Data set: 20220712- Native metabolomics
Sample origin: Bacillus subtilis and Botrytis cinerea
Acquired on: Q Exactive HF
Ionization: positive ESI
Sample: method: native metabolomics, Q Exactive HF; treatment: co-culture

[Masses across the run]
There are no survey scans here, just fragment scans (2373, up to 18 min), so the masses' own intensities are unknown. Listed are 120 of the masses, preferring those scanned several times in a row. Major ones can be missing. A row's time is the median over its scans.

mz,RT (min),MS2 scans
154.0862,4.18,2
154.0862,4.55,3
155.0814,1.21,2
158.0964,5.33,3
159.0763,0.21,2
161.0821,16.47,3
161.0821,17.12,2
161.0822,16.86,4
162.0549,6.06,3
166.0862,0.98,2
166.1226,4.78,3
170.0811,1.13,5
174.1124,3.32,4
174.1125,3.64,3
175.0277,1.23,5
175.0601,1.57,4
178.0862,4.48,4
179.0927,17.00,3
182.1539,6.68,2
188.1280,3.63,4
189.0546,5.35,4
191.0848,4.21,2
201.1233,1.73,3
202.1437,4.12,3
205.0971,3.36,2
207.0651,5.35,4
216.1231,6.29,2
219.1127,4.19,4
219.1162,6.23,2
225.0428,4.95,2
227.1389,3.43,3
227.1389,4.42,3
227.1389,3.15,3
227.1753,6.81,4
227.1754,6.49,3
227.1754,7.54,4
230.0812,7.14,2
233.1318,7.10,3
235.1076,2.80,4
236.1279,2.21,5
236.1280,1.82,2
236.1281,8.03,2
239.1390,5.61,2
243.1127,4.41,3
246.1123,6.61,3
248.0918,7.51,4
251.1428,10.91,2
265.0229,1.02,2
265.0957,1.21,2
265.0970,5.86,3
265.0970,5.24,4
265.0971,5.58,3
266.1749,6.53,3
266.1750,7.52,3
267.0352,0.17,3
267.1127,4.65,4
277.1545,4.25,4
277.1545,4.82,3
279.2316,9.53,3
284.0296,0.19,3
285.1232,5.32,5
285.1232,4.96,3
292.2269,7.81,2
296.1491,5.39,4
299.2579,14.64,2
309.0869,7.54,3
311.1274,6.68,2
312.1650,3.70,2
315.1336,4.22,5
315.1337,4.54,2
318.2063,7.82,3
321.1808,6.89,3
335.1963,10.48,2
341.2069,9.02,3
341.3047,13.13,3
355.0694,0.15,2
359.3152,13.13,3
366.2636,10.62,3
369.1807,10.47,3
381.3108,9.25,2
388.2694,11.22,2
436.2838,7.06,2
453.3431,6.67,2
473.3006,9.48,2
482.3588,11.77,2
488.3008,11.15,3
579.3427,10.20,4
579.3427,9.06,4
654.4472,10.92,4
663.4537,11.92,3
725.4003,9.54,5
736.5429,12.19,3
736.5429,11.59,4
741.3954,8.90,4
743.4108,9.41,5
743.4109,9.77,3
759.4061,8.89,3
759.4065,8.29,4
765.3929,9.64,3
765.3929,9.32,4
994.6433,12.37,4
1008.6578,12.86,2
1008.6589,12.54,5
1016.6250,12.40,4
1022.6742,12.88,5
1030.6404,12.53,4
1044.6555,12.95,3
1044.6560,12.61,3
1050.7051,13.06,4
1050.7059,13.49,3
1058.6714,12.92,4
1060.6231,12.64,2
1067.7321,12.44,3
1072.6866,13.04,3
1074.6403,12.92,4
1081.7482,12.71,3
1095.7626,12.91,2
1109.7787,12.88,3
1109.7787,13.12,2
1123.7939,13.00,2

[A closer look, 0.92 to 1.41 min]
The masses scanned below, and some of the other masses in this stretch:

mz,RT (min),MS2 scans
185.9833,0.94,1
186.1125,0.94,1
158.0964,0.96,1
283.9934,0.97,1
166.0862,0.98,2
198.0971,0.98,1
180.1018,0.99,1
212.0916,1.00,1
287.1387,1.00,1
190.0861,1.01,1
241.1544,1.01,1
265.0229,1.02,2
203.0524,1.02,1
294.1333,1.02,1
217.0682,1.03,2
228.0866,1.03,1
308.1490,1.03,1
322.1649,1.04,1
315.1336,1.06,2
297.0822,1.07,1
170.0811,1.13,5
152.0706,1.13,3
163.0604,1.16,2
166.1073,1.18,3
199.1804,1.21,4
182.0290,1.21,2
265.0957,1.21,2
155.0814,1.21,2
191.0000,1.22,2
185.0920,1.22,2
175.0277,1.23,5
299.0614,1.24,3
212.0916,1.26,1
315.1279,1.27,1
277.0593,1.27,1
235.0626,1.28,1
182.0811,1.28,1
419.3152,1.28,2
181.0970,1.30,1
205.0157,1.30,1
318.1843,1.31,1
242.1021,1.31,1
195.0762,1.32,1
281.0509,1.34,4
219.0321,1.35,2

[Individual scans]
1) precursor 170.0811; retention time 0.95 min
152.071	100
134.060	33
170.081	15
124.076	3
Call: [M+H]+ of C8H11NO3: pyridoxine, Cc1ncc(CO)c(CO)c1O. (p = 0.91).
Annotated peaks:
m/z 134.060 C8H8NO+ (2 H2O lost)
m/z 152.071 C8H10NO2+ (H2O lost)
m/z 170.081 C8H12NO3+ (precursor)
Ranked candidates for C8H11NO3 [M+H]+:
pyridoxine, Cc1ncc(CO)c(CO)c1O (0.91)
none of these (0.09)

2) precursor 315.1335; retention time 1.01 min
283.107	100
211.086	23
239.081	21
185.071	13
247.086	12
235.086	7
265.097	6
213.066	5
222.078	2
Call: C17H19N2O4+; most likely C17H18N2O4 as [M+H]+. No structure assigned. (p = 0.99).
Annotated peaks:
m/z 185.071 C11H9N2O+
m/z 211.086 C13H11N2O+
m/z 213.066 C12H9N2O2+
m/z 235.086 C15H11N2O+
m/z 239.081 C14H11N2O2+ (C3H8O2 lost)
m/z 247.086 C16H11N2O+
m/z 265.097 C16H13N2O2+
m/z 283.107 C16H15N2O3+ (CH4O lost)
Ranked candidates for C17H18N2O4 [M+H]+:
COC(CC(=O)c1nccc2c1[nH]c1ccccc12)C(O)CO (in silico) (0.18)
none of these (0.82)

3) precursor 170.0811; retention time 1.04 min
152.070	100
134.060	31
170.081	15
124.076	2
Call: [M+H]+ of C8H11NO3: pyridoxine, Cc1ncc(CO)c(CO)c1O. (p = 0.91).
Annotated peaks:
m/z 134.060 C8H8NO+ (2 H2O lost)
m/z 152.070 C8H10NO2+ (H2O lost)
m/z 170.081 C8H12NO3+ (precursor)
Ranked candidates for C8H11NO3 [M+H]+:
pyridoxine, Cc1ncc(CO)c(CO)c1O (0.91)
none of these (0.09)

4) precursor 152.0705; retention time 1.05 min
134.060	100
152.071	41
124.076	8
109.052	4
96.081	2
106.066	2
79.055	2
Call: Composition C8H10NO2+; not identified further. May be an in-source fragment. (p = 1.00).
Annotated peaks:
m/z 124.076 C7H10NO+ (CO lost)
m/z 134.060 C8H8NO+ (H2O lost)
m/z 152.071 C8H10NO2+ (precursor)

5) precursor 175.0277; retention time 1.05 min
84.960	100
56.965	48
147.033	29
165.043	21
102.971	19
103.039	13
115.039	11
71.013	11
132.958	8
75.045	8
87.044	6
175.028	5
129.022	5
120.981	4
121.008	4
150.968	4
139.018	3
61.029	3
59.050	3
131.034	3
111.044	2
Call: Likely calcium adduct ion: CaC5H11O4+. (p = 0.69)

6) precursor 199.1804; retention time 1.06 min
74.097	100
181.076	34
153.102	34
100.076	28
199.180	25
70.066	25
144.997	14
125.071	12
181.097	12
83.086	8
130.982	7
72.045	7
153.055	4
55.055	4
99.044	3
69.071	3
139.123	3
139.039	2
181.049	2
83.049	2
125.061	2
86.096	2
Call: C11H23N2O+; most likely C11H22N2O as [M+H]+. No structure assigned. (p = 0.95).
Annotated peaks:
m/z 70.066 C4H8N+
m/z 72.045 C3H6NO+
m/z 74.097 C4H12N+
m/z 83.086 C6H11+
m/z 100.076 C5H10NO+ (C6H13N lost)
m/z 199.180 C11H23N2O+ (precursor)
Ranked candidates for C11H22N2O [M+H]+:
3-cyclohexyl-1,1-diethylurea, CCN(CC)C(=O)NC1CCCCC1 (0.46)
none of these (0.54)

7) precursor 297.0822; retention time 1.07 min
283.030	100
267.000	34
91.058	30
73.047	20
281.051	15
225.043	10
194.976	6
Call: Likely iron adduct ion: FeC10H25O4S+. (p = 0.68)

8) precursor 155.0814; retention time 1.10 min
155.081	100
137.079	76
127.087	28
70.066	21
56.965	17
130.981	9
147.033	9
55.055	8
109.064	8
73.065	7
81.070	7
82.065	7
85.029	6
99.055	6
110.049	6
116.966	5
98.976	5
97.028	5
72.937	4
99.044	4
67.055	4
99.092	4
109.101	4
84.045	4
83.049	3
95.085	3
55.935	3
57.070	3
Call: C7H11N2O2+; most likely C7H10N2O2 as [M+H]+. No structure assigned.

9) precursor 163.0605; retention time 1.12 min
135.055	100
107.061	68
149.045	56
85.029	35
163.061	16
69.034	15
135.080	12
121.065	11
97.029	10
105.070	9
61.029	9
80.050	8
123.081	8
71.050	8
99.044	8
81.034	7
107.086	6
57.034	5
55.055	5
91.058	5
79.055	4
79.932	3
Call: Reads as siloxane background ion. (p = 0.95)

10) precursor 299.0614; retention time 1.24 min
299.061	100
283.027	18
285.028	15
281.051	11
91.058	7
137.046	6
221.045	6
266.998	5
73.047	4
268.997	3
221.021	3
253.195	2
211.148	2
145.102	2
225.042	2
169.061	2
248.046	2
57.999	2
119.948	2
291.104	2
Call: Reads as metal adduct ion. (p = 0.52)

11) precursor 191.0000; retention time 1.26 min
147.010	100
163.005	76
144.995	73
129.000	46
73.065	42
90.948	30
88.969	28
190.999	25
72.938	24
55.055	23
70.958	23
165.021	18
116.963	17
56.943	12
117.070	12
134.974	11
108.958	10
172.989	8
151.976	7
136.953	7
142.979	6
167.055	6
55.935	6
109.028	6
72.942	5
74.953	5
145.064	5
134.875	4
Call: Likely iron adduct ion: FeC5H11O4+. (p = 0.97)

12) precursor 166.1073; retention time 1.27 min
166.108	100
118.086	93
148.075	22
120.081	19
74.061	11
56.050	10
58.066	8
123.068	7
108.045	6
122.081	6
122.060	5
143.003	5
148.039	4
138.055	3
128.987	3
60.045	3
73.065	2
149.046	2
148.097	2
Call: Ion formula probably C6H16NO4+. This spectrum alone may not be enough to confirm it. (p = 0.84).
Annotated peaks:
m/z 56.050 C3H6N+
m/z 58.066 C3H8N+
m/z 74.061 C3H8NO+ (C3H8O3 lost)
m/z 118.086 C5H12NO2+ (CH4O2 lost)
m/z 122.081 C4H12NO3+ (C2H4O lost)
m/z 166.108 C6H16NO4+ (precursor)
Ranked candidates for C6H15NO4 [M+H]+:
2-hydroxy-N,N-bis(2-hydroxyethyl)ethanamine oxide, [O-][N+](CCO)(CCO)CCO (0.44)
none of these (0.56)

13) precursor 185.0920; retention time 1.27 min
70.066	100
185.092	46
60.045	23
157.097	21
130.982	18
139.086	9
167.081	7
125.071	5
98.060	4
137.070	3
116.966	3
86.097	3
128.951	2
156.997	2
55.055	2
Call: Composition C8H13N2O3+; not identified further. (p = 1.00). Class: Carboxylic acids and derivatives.
Annotated peaks:
m/z 60.045 C2H6NO+
m/z 70.066 C4H8N+
m/z 125.071 C6H9N2O+ (C2H4O2 lost)
m/z 139.086 C7H11N2O+ (CH2O2 lost)
m/z 157.097 C7H13N2O2+ (CO lost)
m/z 167.081 C8H11N2O2+ (H2O lost)
m/z 185.092 C8H13N2O3+ (precursor)
Ranked candidates for C8H12N2O3 [M+H]+:
O=C1NC(CO)C(=O)N2CCCC12 (0.47)
none of these (0.53)

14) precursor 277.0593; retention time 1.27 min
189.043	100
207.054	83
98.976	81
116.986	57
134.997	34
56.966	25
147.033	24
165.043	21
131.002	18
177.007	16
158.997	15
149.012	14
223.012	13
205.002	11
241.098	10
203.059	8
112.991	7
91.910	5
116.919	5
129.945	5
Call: Likely calcium adduct ion: CaC9H17O7+. (p = 0.93)

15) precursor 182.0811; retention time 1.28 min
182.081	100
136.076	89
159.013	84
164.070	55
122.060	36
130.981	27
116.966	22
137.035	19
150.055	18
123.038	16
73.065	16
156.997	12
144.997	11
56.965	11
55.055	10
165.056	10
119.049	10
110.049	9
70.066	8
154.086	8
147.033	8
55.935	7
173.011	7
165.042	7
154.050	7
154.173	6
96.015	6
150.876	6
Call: C9H12NO3+; most likely C9H11NO3 as [M+H]+. No structure assigned. (p = 0.71).
Annotated peaks:
m/z 55.055 C4H7+
m/z 70.066 C4H8N+
m/z 73.065 C4H9O+
m/z 119.049 C8H7O+ (CH5NO2 lost)
m/z 122.060 C7H8NO+ (C2H4O2 lost)
m/z 136.076 C8H10NO+ (CH2O2 lost)
m/z 150.055 C8H8NO2+ (CH4O lost)
m/z 154.050 C7H8NO3+ (C2H4 lost)
m/z 154.086 C8H12NO2+ (CO lost)
m/z 164.070 C9H10NO2+ (H2O lost)
m/z 165.056 C9H9O3+ (NH3 lost)
m/z 182.081 C9H12NO3+ (precursor)

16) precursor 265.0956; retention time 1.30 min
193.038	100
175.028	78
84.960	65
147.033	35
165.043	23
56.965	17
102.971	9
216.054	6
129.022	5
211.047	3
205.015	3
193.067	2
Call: Likely calcium adduct ion: CaC9H21O6+. (p = 0.94)

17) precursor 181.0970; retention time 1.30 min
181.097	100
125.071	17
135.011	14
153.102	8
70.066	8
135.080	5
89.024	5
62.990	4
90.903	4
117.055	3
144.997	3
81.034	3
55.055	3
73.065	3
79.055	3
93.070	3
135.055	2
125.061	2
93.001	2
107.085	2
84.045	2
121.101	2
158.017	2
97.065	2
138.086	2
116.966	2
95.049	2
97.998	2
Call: Ion formula probably C9H13N2O2+. (p = 0.83).
Annotated peaks:
m/z 55.055 C4H7+
m/z 70.066 C4H8N+
m/z 73.065 C4H9O+
m/z 79.055 C6H7+
m/z 81.034 C5H5O+
m/z 84.045 C4H6NO+ (C5H7NO lost)
m/z 93.070 C7H9+ (C2H4N2O2 lost)
m/z 95.049 C6H7O+ (C3H6N2O lost)
m/z 97.065 C6H9O+ (C3H4N2O lost)
m/z 107.085 C8H11+ (CH2N2O2 lost)
m/z 125.061 C7H9O2+ (C2H4N2 lost)
m/z 125.071 C6H9N2O+ (C3H4O lost)
m/z 135.055 C7H7N2O+ (C2H6O lost)
m/z 153.102 C8H13N2O+ (CO lost)
m/z 181.097 C9H13N2O2+ (precursor)

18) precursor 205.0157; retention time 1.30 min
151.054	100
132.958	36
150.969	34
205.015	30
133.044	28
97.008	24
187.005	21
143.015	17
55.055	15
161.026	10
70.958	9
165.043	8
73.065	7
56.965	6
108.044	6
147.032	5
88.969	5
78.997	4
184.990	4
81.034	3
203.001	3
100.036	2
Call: Losses from the precursor: H2O to 187.005. Formula: undetermined. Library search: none.

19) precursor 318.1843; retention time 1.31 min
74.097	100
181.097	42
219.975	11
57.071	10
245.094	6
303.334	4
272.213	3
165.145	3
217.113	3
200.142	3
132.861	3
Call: Tentative formulas, best first: C14H28N3O3S+ 0.51. Top candidate: [M+H]+ of C14H27N3O3S. Under C14H28N3O3S+: assigned ions: 181.097 C9H13N2O2+, 74.097 C4H12N+, 57.071 C4H9+. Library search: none.

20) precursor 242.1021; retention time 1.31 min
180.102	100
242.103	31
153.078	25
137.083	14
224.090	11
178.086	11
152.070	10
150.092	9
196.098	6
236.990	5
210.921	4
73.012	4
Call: C11H16NO5+; most likely C11H15NO5 as [M+H]+. No structure assigned. (p = 0.92).
Annotated peaks:
m/z 137.083 C8H11NO+•
m/z 150.092 C9H12NO+ (C2H4O4 lost)
m/z 152.070 C8H10NO2+ (C3H6O3 lost)
m/z 153.078 C8H11NO2+•
m/z 178.086 C10H12NO2+ (CH2O2 + H2O lost)
m/z 180.102 C10H14NO2+ (CH2O3 lost)
m/z 196.098 C10H14NO3+ (CH2O2 lost)
m/z 242.103 C11H16NO5+ (precursor)
Ranked candidates for C11H15NO5 [M+H]+:
Cc1ncc(COC(=O)C(C)O)c(CO)c1O (0.10)
COc1ncc(C(O)C(O)CC(=O)O)cc1C (0.04)
Cc1ncc(CC(C)(O)C(=O)O)c(CO)c1O (in silico) (0.04)
none of these (0.82)

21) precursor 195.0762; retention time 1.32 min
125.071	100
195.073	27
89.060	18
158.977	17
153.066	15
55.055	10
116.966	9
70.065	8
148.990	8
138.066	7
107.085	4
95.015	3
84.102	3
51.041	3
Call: Composition C9H11N2O3+; not identified further. (p = 1.00).
Annotated peaks:
m/z 55.055 C4H7+
m/z 70.065 C4H8N+
m/z 107.085 C8H11+ (CN2O3 lost)
m/z 125.071 C6H9N2O+ (C3H2O2 lost)
m/z 153.066 C7H9N2O2+ (C2H2O lost)

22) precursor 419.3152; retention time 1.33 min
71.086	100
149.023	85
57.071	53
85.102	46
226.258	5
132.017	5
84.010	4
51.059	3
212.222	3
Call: Fragments with one fitting formula: 149.023 C8H5O3+, 85.102 C6H13+, 71.086 C5H11+. Commonly read as 149.023 (phthalate), though other structures fit. Formula: undetermined. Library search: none.

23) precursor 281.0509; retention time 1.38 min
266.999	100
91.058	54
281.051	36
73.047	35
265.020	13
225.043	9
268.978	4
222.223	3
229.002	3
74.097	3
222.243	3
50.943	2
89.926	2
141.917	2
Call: Reads as siloxane background ion. (p = 0.95)

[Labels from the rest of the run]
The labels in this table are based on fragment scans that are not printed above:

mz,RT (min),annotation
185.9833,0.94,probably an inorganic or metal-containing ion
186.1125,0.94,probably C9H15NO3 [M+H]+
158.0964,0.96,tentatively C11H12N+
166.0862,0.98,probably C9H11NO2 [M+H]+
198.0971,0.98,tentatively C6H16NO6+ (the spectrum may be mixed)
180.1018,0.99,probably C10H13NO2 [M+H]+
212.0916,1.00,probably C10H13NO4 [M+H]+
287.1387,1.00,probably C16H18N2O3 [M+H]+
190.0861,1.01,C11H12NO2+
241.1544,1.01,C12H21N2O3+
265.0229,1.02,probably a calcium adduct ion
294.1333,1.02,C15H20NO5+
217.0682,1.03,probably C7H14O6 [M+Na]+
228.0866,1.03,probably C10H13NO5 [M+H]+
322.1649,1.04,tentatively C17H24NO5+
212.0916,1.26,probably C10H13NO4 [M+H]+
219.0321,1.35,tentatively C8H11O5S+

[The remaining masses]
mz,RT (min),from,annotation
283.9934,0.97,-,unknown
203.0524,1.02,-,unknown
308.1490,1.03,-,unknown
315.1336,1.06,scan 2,probably C17H18N2O4 [M+H]+
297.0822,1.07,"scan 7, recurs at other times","probably an iron adduct ion (perhaps background, or a peak's tail)"
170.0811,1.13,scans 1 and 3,"pyridoxine, C8H11NO3 [M+H]+"
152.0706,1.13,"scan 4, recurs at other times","C8H10NO2+ (perhaps background, or a peak's tail)"
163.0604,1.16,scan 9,probably a siloxane background ion
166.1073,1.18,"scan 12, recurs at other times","tentatively C6H16NO4+ (perhaps background, or a peak's tail)"
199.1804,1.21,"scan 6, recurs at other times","probably C11H22N2O [M+H]+ (perhaps background, or a peak's tail)"
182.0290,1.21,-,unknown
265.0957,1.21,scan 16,probably a calcium adduct ion
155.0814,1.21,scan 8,probably C7H10N2O2 [M+H]+
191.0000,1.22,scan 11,probably an iron adduct ion
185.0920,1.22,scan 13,C8H13N2O3+
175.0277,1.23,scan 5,probably a calcium adduct ion
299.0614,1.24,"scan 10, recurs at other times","probably a metal adduct ion (perhaps background, or a peak's tail)"
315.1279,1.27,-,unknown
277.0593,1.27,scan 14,probably a calcium adduct ion
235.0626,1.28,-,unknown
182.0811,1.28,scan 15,probably C9H11NO3 [M+H]+
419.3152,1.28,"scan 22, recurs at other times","unknown (perhaps background, or a peak's tail)"
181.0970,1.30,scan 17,tentatively C9H13N2O2+
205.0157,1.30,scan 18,unknown
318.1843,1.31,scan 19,unknown
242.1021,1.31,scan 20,probably C11H15NO5 [M+H]+
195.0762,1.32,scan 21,C9H11N2O3+
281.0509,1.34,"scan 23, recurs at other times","probably a siloxane background ion (perhaps background, or a peak's tail)"